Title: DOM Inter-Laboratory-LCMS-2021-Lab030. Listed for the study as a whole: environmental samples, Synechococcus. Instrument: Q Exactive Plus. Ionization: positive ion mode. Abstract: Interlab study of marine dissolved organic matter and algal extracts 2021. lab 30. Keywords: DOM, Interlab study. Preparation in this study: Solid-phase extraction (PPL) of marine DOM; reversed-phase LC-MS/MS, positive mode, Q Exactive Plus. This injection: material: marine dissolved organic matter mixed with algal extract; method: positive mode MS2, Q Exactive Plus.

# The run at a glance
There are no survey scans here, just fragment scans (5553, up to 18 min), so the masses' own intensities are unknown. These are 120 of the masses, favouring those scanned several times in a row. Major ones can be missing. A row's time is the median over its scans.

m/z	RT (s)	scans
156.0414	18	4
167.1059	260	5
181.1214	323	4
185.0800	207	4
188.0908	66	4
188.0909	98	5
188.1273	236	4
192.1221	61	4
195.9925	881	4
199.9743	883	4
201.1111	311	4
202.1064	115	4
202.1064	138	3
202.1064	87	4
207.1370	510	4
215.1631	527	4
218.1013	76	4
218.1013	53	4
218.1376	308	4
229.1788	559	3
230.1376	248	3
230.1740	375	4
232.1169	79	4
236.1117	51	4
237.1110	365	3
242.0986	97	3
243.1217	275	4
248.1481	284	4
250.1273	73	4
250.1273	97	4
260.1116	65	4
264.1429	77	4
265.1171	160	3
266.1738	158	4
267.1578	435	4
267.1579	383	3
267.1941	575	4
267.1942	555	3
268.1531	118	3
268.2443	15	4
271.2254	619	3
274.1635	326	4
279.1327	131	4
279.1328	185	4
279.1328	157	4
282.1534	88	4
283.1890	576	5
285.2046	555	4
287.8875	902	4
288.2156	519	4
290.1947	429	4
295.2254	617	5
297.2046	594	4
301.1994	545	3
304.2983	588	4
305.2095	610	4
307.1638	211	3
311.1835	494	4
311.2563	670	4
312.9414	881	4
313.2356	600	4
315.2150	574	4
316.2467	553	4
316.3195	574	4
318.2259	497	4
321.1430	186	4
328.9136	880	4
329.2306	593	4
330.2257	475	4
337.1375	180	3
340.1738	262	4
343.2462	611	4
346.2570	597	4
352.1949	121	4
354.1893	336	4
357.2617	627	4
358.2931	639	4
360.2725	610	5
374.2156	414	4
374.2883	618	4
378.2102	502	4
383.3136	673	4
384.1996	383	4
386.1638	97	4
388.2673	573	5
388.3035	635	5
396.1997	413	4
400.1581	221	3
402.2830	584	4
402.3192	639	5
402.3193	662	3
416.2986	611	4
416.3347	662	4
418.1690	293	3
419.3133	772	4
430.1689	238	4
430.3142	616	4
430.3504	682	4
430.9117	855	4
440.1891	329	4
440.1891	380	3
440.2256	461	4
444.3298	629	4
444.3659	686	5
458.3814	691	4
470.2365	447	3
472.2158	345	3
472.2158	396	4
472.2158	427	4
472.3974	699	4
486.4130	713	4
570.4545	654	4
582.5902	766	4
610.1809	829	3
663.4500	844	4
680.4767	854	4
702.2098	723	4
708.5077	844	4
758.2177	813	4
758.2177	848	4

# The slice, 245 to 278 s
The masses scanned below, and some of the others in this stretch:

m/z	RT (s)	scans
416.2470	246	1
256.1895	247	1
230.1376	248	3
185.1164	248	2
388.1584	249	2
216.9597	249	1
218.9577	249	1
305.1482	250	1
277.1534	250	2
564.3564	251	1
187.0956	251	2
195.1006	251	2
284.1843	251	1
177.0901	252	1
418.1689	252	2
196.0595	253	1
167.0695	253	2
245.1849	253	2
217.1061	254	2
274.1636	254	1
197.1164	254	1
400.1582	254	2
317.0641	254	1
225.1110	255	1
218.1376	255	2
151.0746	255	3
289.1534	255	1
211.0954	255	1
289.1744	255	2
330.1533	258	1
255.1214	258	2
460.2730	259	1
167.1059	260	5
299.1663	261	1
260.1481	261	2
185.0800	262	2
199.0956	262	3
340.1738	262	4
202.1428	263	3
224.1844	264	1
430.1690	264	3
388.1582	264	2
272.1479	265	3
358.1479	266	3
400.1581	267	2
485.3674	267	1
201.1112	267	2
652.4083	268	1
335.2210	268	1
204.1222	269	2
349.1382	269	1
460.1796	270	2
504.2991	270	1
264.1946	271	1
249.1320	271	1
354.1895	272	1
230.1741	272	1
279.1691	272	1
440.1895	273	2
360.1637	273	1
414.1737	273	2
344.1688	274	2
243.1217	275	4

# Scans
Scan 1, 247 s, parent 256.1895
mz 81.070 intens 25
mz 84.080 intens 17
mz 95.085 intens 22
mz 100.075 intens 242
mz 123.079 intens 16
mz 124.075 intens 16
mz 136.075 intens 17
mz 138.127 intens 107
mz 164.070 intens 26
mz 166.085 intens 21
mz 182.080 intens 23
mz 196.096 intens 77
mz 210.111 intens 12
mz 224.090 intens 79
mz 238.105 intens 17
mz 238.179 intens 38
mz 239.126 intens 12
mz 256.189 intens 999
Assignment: Ion formula C14H26NO3+; adduct and structure open.
Peaks: 81.070 C6H9+; 84.080 C5H10N+; 95.085 C7H11+; 100.075 C5H10NO+; 123.079 C8H11O+; 124.075 C7H10NO+; 136.075 C8H10NO+; 138.127 C9H16N+; 238.179 C14H24NO2+ (H2O lost); 256.189 precursor

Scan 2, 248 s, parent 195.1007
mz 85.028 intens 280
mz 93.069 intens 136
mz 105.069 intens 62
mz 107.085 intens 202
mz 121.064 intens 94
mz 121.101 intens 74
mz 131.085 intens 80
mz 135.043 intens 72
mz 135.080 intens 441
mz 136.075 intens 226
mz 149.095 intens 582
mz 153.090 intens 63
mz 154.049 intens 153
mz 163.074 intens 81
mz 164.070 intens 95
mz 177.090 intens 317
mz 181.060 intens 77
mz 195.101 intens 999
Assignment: Ion formula C11H15O3+; adduct and structure open.
Peaks: 85.028 C4H5O2+; 93.069 C7H9+; 105.069 C8H9+ (C3H6O3 lost); 107.085 C8H11+ (C3H4O3 lost); 121.064 C8H9O+ (C3H6O2 lost); 121.101 C9H13+ (C2H2O3 lost); 131.085 C10H11+ (CH2O2 + H2O lost); 135.043 C8H7O2+ (C3H8O lost); 135.080 C9H11O+ (C2H4O2 lost); 149.095 C10H13O+ (CH2O2 lost); 153.090 C9H13O2+ (C2H2O lost); 163.074 C10H11O2+ (CH4O lost); 177.090 C11H13O2+ (H2O lost); 195.101 precursor

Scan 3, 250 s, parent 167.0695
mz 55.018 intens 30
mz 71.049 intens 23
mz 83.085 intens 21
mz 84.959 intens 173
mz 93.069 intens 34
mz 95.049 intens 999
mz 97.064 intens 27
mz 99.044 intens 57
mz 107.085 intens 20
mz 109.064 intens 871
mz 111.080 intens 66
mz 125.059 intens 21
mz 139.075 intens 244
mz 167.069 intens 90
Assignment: Ion formula C9H11O3+; adduct and structure open.
Peaks: 95.049 C6H7O+ (C3H4O2 lost); 99.044 C5H7O2+ (C4H4O lost); 109.064 C7H9O+ (C2H2O2 lost); 111.080 C7H11O+ (C2O2 lost); 139.075 C8H11O2+ (CO lost); 167.069 precursor

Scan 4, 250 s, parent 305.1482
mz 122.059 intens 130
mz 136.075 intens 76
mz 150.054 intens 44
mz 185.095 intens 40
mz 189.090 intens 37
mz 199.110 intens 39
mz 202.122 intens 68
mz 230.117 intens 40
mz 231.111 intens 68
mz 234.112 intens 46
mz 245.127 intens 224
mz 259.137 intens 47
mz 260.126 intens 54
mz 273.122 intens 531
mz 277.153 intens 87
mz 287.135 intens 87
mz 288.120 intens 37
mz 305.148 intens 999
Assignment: Ion C16H21N2O4+, likely [M+H]+ of C16H20N2O4; structure open.
Peaks: 122.059 C7H8NO+; 136.075 C8H10NO+; 150.054 C8H8NO2+; 185.095 C13H13O+; 189.090 C12H13O2+; 199.110 C14H15O+; 202.122 C13H16NO+; 230.117 C14H16NO2+ (C2H5NO2 lost); 231.111 C13H15N2O2+ (C3H6O2 lost); 234.112 C13H16NO3+ (C3H5NO lost); 245.127 C14H17N2O2+ (C2H4O2 lost); 260.126 C15H18NO3+ (CH3NO lost); 273.122 C15H17N2O3+ (CH4O lost); 277.153 C15H21N2O3+ (CO lost); 305.148 precursor

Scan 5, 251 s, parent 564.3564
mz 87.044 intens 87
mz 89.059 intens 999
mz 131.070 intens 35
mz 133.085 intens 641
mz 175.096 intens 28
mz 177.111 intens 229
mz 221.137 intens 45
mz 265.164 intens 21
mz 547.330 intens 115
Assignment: Putatively dodecaethylene glycol (C24H50O13, [M+NH4]+): OCCOCCOCCOCCOCCOCCOCCOCCOCCOCCOCCOCCO. Class: Organic oxygen compounds / Organooxygen compounds.
Peaks: 87.044 C4H7O2+; 89.059 C4H9O2+; 131.070 C6H11O3+; 133.085 C6H13O3+; 175.096 C8H15O4+; 177.111 C8H17O4+; 221.137 C10H21O5+; 265.164 C12H25O6+; 547.330 C24H51O13+ (NH3 lost)

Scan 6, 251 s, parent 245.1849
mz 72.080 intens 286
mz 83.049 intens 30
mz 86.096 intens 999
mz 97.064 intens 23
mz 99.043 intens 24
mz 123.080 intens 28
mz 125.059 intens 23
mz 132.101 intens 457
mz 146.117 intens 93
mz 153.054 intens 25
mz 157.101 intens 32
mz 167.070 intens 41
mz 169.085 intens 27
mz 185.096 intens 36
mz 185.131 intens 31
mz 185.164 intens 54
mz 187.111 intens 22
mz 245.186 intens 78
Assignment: Ion C12H25N2O3+, likely [M+H]+ of C12H24N2O3; structure open. Class: Carboxylic acids and derivatives.
Peaks: 72.080 C4H10N+; 86.096 C5H12N+; 132.101 C6H14NO2+; 146.117 C7H16NO2+ (C5H9NO lost); 185.164 C10H21N2O+ (C2H4O2 lost); 245.186 precursor
Ranked candidates for C12H24N2O3 [M+H]+: Leucylleucine, CC(C)CC(N)C(=O)NC(CC(C)C)C(=O)O (14%); H-Leu-Ile-OH, CCC(C)C(NC(=O)C(N)CC(C)C)C(=O)O (3%); not listed (83%)

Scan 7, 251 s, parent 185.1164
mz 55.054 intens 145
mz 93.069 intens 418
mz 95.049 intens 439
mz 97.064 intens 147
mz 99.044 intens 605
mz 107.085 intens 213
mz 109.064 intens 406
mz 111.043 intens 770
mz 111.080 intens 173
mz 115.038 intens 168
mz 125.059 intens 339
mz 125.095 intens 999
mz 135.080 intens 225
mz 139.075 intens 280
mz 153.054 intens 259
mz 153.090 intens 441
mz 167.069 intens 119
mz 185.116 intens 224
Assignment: Ion C10H17O3+, likely [M+H]+ of C10H16O3; structure open.
Peaks: 55.054 C4H7+; 93.069 C7H9+ (C3H8O3 lost); 95.049 C6H7O+ (C4H10O2 lost); 97.064 C6H9O+ (C4H8O2 lost); 99.044 C5H7O2+ (C5H10O lost); 107.085 C8H11+ (C2H6O3 lost); 109.064 C7H9O+ (C3H8O2 lost); 111.043 C6H7O2+ (C4H10O lost); 111.080 C7H11O+ (C3H6O2 lost); 115.038 C5H7O3+ (C5H10 lost); 125.059 C7H9O2+ (C3H8O lost); 125.095 C8H13O+ (C2H4O2 lost); 135.080 C9H11O+; 139.075 C8H11O2+ (C2H6O lost); 153.090 C9H13O2+ (CH4O lost); 185.116 precursor

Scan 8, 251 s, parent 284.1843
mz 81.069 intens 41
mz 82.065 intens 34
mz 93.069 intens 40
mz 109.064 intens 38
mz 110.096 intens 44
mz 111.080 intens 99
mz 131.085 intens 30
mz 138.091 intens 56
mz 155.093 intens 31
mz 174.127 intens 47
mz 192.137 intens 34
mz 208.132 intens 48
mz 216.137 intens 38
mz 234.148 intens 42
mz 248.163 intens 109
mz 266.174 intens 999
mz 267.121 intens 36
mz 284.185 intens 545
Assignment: Ion formula C15H26NO4+; adduct and structure open.
Peaks: 81.069 C6H9+; 93.069 C7H9+; 110.096 C7H12N+; 111.080 C7H11O+; 138.091 C8H12NO+; 174.127 C12H16N+; 208.132 C12H18NO2+ (C3H8O2 lost); 234.148 C14H20NO2+; 248.163 C15H22NO2+ (2 H2O lost); 266.174 C15H24NO3+ (H2O lost); 284.185 precursor

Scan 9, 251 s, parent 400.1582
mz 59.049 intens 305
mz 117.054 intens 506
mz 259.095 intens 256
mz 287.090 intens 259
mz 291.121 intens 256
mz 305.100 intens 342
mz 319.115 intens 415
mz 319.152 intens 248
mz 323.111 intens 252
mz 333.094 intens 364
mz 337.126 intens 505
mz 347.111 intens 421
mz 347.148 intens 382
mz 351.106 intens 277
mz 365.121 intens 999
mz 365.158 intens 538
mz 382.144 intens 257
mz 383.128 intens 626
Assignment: Ion C18H26NO9+, likely [M+NH4]+ of C18H22O9; structure open.
Peaks: 59.049 C3H7O+; 117.054 C5H9O3+; 259.095 C15H15O4+; 287.090 C16H15O5+; 291.121 C16H19O5+; 305.100 C16H17O6+; 323.111 C16H19O7+ (C2H7NO2 lost); 333.094 C17H17O7+; 337.126 C17H21O7+ (CH5NO2 lost); 347.111 C18H19O7+ (2 H2O + NH3 lost); 351.106 C17H19O8+; 365.121 C18H21O8+ (H2O + NH3 lost)

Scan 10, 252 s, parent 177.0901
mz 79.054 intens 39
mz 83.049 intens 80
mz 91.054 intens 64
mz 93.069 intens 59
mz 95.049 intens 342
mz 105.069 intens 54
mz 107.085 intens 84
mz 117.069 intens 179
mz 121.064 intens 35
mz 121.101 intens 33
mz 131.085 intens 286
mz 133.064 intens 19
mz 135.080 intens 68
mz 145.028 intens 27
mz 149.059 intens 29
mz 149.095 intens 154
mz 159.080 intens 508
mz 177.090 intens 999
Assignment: Ion formula C11H13O2+; adduct and structure open.
Peaks: 79.054 C6H7+ (C5H6O2 lost); 83.049 C5H7O+ (C6H6O lost); 91.054 C7H7+ (C4H6O2 lost); 93.069 C7H9+ (C4H4O2 lost); 95.049 C6H7O+ (C5H6O lost); 105.069 C8H9+ (C3H4O2 lost); 107.085 C8H11+ (C3H2O2 lost); 117.069 C9H9+ (C2H4O2 lost); 121.064 C8H9O+ (C3H4O lost); 121.101 C9H13+ (C2O2 lost); 131.085 C10H11+ (CH2O2 lost); 135.080 C9H11O+ (C2H2O lost); 149.059 C9H9O2+ (C2H4 lost); 149.095 C10H13O+ (CO lost); 159.080 C11H11O+ (H2O lost); 177.090 precursor

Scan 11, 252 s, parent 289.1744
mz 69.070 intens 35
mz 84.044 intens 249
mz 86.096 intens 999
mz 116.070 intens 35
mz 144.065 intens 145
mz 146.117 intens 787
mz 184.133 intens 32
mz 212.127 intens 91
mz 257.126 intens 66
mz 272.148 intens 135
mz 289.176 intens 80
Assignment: Ion C13H25N2O5+, likely [M+H]+ of C13H24N2O5; structure open. Class: Carboxylic acids and derivatives.
Peaks: 84.044 C4H6NO+; 86.096 C5H12N+; 144.065 C6H10NO3+; 146.117 C7H16NO2+; 212.127 C11H18NO3+ (C2H7NO2 lost); 272.148 C13H22NO5+ (NH3 lost); 289.176 precursor
Ranked candidates for C13H24N2O5 [M+H]+: COC(=O)C(N)CCC(=O)NC(CC(C)C)C(=O)OC (in silico) (13%); not listed (87%)

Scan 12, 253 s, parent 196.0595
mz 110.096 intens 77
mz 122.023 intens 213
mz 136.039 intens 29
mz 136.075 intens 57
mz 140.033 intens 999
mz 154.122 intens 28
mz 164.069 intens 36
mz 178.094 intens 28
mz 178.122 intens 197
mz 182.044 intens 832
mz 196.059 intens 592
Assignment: Ion C9H10NO4+, likely [M+H]+ of C9H9NO4; structure open. Class: Pyridines and derivatives.
Peaks: 122.023 C6H4NO2+ (C3H6O2 lost); 140.033 C6H6NO3+ (C3H4O lost); 182.044 C8H8NO4+ (CH2 lost); 196.059 precursor
Ranked candidates for C9H9NO4 [M+H]+: COC(=O)c1cccc(C(=O)OC)n1 (37%); not listed (63%)

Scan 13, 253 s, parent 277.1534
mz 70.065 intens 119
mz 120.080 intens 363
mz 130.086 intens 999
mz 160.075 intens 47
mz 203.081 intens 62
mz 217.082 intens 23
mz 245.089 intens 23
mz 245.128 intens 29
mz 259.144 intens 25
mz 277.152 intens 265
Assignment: Ion formula C15H21N2O3+; adduct and structure open. Class: Carboxylic acids and derivatives.
Peaks: 70.065 C4H8N+; 120.080 C8H10N+; 130.086 C6H12NO2+; 160.075 C10H10NO+; 277.152 precursor

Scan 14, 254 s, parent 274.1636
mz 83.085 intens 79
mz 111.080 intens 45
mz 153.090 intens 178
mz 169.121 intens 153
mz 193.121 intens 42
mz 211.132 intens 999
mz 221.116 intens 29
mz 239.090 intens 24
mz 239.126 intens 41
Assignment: Ion formula C13H24NO5+; adduct and structure open.
Peaks: 83.085 C6H11+; 111.080 C7H11O+; 153.090 C9H13O2+; 169.121 C10H17O2+; 193.121 C12H17O2+; 211.132 C12H19O3+ (CH5NO2 lost); 239.126 C13H19O4+ (H2O + NH3 lost)

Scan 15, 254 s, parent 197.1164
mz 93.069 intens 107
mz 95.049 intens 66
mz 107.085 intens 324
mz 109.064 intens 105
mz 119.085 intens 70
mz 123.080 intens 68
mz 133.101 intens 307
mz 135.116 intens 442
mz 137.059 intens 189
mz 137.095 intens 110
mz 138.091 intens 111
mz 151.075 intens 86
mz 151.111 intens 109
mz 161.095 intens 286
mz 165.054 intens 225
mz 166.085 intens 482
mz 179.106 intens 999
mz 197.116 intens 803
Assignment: [M+H]+ of C11H16O3, probably Loliolide, CC1(C)CC(O)CC2(C)OC(=O)C=C12. Class: Benzofurans.
Peaks: 93.069 C7H9+; 95.049 C6H7O+; 107.085 C8H11+ (C3H6O3 lost); 109.064 C7H9O+ (C4H8O2 lost); 119.085 C9H11+ (C2H6O3 lost); 123.080 C8H11O+ (C3H6O2 lost); 133.101 C10H13+ (CH2O2 + H2O lost); 135.116 C10H15+ (CH2O3 lost); 137.059 C8H9O2+ (C3H8O lost); 137.095 C9H13O+ (C2H4O2 lost); 151.075 C9H11O2+ (C2H6O lost); 151.111 C10H15O+ (CH2O2 lost); 161.095 C11H13O+ (2 H2O lost); 179.106 C11H15O2+ (H2O lost); 197.116 precursor
Ranked candidates for C11H16O3 [M+H]+: Loliolide, CC1(C)CC(O)CC2(C)OC(=O)C=C12 (82%); not listed (18%)

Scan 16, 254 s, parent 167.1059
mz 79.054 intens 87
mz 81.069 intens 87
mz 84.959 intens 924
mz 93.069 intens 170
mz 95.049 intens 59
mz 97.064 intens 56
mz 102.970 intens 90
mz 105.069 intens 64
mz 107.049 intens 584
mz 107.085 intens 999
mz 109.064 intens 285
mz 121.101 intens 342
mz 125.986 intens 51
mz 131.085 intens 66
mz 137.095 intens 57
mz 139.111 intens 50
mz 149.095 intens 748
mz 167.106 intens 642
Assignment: Ion formula C10H15O2+; adduct and structure open. Possibly formed in the source.
Peaks: 79.054 C6H7+ (C4H8O2 lost); 81.069 C6H9+ (C4H6O2 lost); 93.069 C7H9+ (C3H6O2 lost); 95.049 C6H7O+ (C4H8O lost); 97.064 C6H9O+ (C4H6O lost); 105.069 C8H9+ (C2H6O2 lost); 107.049 C7H7O+ (C3H8O lost); 107.085 C8H11+ (C2H4O2 lost); 109.064 C7H9O+ (C3H6O lost); 121.101 C9H13+ (CH2O2 lost); 131.085 C10H11+ (2 H2O lost); 137.095 C9H13O+ (CH2O lost); 139.111 C9H15O+ (CO lost); 149.095 C10H13O+ (H2O lost); 167.106 precursor

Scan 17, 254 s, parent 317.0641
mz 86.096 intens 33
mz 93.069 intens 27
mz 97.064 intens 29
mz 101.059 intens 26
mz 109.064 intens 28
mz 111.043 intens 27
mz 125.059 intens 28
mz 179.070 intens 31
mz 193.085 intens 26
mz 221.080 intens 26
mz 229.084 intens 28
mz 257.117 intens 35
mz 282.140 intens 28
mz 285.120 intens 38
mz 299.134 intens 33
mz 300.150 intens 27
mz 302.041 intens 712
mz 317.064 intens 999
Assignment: Ion formula C16H13O7+; adduct and structure open.
Peaks: 302.041 C15H10O7+•; 317.064 precursor

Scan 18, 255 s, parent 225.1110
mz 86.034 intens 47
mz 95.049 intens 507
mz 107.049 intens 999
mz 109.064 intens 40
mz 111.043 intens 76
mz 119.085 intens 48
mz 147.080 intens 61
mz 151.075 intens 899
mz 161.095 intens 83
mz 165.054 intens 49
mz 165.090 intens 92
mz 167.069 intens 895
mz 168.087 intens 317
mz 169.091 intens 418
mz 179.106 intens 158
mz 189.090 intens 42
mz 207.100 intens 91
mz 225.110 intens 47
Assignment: Ion formula C12H17O4+; adduct and structure open.
Peaks: 95.049 C6H7O+; 107.049 C7H7O+; 111.043 C6H7O2+; 119.085 C9H11+; 147.080 C10H11O+ (C2H6O3 lost); 151.075 C9H11O2+ (C3H6O2 lost); 161.095 C11H13O+ (CH2O2 + H2O lost); 165.054 C9H9O3+ (C3H8O lost); 165.090 C10H13O2+ (C2H4O2 lost); 167.069 C9H11O3+ (C3H6O lost); 179.106 C11H15O2+ (CH2O2 lost); 189.090 C12H13O2+ (2 H2O lost); 207.100 C12H15O3+ (H2O lost); 225.110 precursor

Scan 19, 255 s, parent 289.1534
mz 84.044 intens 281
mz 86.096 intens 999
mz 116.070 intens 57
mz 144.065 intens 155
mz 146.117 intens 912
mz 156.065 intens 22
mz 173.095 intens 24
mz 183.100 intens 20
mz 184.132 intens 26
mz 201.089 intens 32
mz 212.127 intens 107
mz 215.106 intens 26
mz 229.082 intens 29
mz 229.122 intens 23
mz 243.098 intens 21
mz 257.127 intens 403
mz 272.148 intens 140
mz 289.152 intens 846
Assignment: Ion C16H21N2O3+, likely [M+H]+ of C16H20N2O3; structure open.
Peaks: 84.044 C4H6NO+; 86.096 C5H12N+; 116.070 C5H10NO2+; 144.065 C6H10NO3+; 146.117 C7H16NO2+; 212.127 C11H18NO3+ (C5H3N lost); 257.127 C15H17N2O2+ (CH4O lost); 289.152 precursor

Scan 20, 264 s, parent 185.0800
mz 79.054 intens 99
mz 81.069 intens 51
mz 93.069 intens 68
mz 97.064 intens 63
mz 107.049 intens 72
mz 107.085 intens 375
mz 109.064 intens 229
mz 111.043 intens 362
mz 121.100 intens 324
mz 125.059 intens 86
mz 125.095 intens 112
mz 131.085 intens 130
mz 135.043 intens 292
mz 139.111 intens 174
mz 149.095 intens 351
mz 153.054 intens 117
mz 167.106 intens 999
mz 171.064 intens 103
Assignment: Ion formula C9H13O4+; adduct and structure open.

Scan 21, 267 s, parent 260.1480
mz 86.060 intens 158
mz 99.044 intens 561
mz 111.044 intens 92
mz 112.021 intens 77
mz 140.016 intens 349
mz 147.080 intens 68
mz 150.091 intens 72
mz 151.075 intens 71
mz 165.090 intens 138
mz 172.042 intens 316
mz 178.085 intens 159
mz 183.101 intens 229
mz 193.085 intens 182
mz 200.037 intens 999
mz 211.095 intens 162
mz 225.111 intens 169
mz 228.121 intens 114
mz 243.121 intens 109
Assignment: Ion C12H22NO5+, likely [M+NH4]+ of C12H18O5; structure open.
Peaks: 99.044 C5H7O2+; 111.044 C6H7O2+; 147.080 C10H11O+; 150.091 C9H12NO+; 151.075 C9H11O2+; 165.090 C10H13O2+; 178.085 C10H12NO2+; 183.101 C10H15O3+ (C2H7NO2 lost); 193.085 C11H13O3+; 211.095 C11H15O4+; 225.111 C12H17O4+ (H2O + NH3 lost); 228.121 C11H18NO4+ (CH4O lost); 243.121 C12H19O5+ (NH3 lost)

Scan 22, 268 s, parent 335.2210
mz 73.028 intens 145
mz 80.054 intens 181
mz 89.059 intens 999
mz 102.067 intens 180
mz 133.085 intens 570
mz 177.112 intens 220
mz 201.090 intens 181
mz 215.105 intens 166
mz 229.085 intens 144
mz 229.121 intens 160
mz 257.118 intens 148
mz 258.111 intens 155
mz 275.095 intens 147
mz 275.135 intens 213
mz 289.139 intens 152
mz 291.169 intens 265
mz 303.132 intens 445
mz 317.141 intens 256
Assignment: Ion C20H31O4+, likely [M+H]+ of C20H30O4; structure open.

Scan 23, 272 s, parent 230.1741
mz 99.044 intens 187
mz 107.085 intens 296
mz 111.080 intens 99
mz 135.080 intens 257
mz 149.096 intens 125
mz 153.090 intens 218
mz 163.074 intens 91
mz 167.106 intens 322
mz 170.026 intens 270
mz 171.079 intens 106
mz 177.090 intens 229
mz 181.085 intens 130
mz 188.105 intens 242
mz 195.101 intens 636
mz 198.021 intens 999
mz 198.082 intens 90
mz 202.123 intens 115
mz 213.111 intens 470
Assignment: Ion formula C12H24NO3+; adduct and structure open.

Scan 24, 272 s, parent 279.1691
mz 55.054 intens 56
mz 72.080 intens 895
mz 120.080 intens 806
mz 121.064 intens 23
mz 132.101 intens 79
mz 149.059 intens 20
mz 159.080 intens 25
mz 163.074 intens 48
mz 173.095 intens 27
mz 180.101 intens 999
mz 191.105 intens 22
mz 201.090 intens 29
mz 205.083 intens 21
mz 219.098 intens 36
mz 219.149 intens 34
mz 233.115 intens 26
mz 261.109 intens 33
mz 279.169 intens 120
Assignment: Tentatively COC(=O)C(Cc1ccccc1)NC(=O)C(N)C(C)C or a related isomer (C15H22N2O3, [M+H]+).
Peaks: 55.054 C4H7+; 72.080 C4H10N+; 120.080 C8H10N+; 132.101 C6H14NO2+; 163.074 C10H11O2+; 180.101 C10H14NO2+ (C5H9NO lost); 279.169 precursor

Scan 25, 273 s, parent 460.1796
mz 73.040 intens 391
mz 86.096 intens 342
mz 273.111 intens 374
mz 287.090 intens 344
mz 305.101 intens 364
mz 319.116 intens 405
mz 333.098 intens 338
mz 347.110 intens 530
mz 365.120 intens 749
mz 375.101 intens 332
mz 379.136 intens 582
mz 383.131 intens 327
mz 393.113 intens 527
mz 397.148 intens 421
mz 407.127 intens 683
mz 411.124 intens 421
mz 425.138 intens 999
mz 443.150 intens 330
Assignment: Ion formula C20H30NO11+; adduct and structure open.
Peaks: 319.116 C17H19O6+; 347.110 C18H19O7+; 365.120 C18H21O8+; 379.136 C19H23O8+; 383.131 C18H23O9+ (C2H7NO2 lost); 397.148 C19H25O9+ (CH5NO2 lost)

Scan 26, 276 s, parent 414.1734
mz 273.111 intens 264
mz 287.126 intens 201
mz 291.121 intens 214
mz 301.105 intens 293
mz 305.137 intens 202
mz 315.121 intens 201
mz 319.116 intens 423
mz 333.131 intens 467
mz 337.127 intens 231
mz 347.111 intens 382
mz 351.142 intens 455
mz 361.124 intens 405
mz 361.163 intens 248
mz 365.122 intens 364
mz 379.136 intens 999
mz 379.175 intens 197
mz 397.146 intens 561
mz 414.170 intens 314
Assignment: Ion C19H28NO9+, likely [M+NH4]+ of C19H24O9; structure open.
Peaks: 273.111 C16H17O4+; 287.126 C17H19O4+; 291.121 C16H19O5+; 301.105 C17H17O5+; 305.137 C17H21O5+; 315.121 C18H19O5+; 319.116 C17H19O6+; 333.131 C18H21O6+; 337.127 C17H21O7+ (C2H7NO2 lost); 347.111 C18H19O7+; 351.142 C18H23O7+ (CH5NO2 lost); 365.122 C18H21O8+; 414.170 precursor

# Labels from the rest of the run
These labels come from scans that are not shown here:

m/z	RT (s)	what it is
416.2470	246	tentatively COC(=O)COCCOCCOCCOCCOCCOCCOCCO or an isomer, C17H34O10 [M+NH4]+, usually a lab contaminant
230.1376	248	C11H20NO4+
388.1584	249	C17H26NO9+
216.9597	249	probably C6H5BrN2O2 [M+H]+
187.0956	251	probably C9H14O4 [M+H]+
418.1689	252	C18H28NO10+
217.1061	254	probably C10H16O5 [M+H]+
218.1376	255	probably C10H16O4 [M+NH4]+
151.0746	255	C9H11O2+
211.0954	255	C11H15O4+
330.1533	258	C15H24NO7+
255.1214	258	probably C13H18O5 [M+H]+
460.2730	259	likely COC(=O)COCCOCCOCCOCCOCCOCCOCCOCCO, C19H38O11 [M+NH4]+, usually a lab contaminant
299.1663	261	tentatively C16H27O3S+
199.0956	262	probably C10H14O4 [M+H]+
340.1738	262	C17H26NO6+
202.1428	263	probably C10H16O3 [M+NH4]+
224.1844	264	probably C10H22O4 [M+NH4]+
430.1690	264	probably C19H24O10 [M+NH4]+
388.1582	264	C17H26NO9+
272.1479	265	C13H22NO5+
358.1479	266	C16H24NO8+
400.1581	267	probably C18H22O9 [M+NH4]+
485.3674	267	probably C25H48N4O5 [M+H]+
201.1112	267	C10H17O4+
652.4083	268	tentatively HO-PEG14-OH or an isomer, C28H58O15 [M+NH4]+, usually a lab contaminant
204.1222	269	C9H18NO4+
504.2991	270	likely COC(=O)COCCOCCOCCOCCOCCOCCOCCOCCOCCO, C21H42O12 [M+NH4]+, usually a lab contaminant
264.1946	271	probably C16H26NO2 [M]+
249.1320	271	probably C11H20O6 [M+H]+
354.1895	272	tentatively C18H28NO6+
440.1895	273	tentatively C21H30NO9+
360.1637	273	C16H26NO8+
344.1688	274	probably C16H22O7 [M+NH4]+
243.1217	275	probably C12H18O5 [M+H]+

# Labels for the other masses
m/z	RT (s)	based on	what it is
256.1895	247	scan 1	C14H26NO3+
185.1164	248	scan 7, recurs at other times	probably C10H16O3 [M+H]+ (perhaps background, or a peak's tail)
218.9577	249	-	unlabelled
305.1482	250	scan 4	probably C16H20N2O4 [M+H]+
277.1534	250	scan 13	C15H21N2O3+
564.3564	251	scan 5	putatively dodecaethylene glycol, C24H50O13 [M+NH4]+, usually a lab contaminant
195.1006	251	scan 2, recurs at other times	C11H15O3+ (perhaps background, or a peak's tail)
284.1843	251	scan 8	C15H26NO4+
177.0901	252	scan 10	C11H13O2+
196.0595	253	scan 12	probably C9H9NO4 [M+H]+
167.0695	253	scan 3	C9H11O3+
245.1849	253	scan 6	probably C12H24N2O3 [M+H]+
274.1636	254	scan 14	C13H24NO5+
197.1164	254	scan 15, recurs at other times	likely Loliolide, C11H16O3 [M+H]+ (perhaps background, or a peak's tail)
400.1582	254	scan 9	probably C18H22O9 [M+NH4]+
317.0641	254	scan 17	C16H13O7+
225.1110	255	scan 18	C12H17O4+
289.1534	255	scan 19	probably C16H20N2O3 [M+H]+
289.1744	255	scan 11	probably C13H24N2O5 [M+H]+
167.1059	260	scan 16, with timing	probably [M+H-H2O]+ of the molecule that gives 202.1428 (C10H16O3)
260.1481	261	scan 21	probably C12H18O5 [M+NH4]+
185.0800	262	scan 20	probably C9H13O4+
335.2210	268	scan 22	probably C20H30O4 [M+H]+
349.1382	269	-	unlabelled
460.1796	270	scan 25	C20H30NO11+
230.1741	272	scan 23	probably C12H24NO3+
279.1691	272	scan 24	tentatively COC(=O)C(Cc1ccccc1)NC(=O)C(N)C(C)C or an isomer, C15H22N2O3 [M+H]+
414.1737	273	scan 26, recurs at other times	probably C19H24O9 [M+NH4]+ (perhaps background, or a peak's tail)

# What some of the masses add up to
- At 263 s, 2 masses probably come from one molecule, C10H16O3: 202.1428 [M+NH4]+ and 167.1059 [M+H-H2O]+.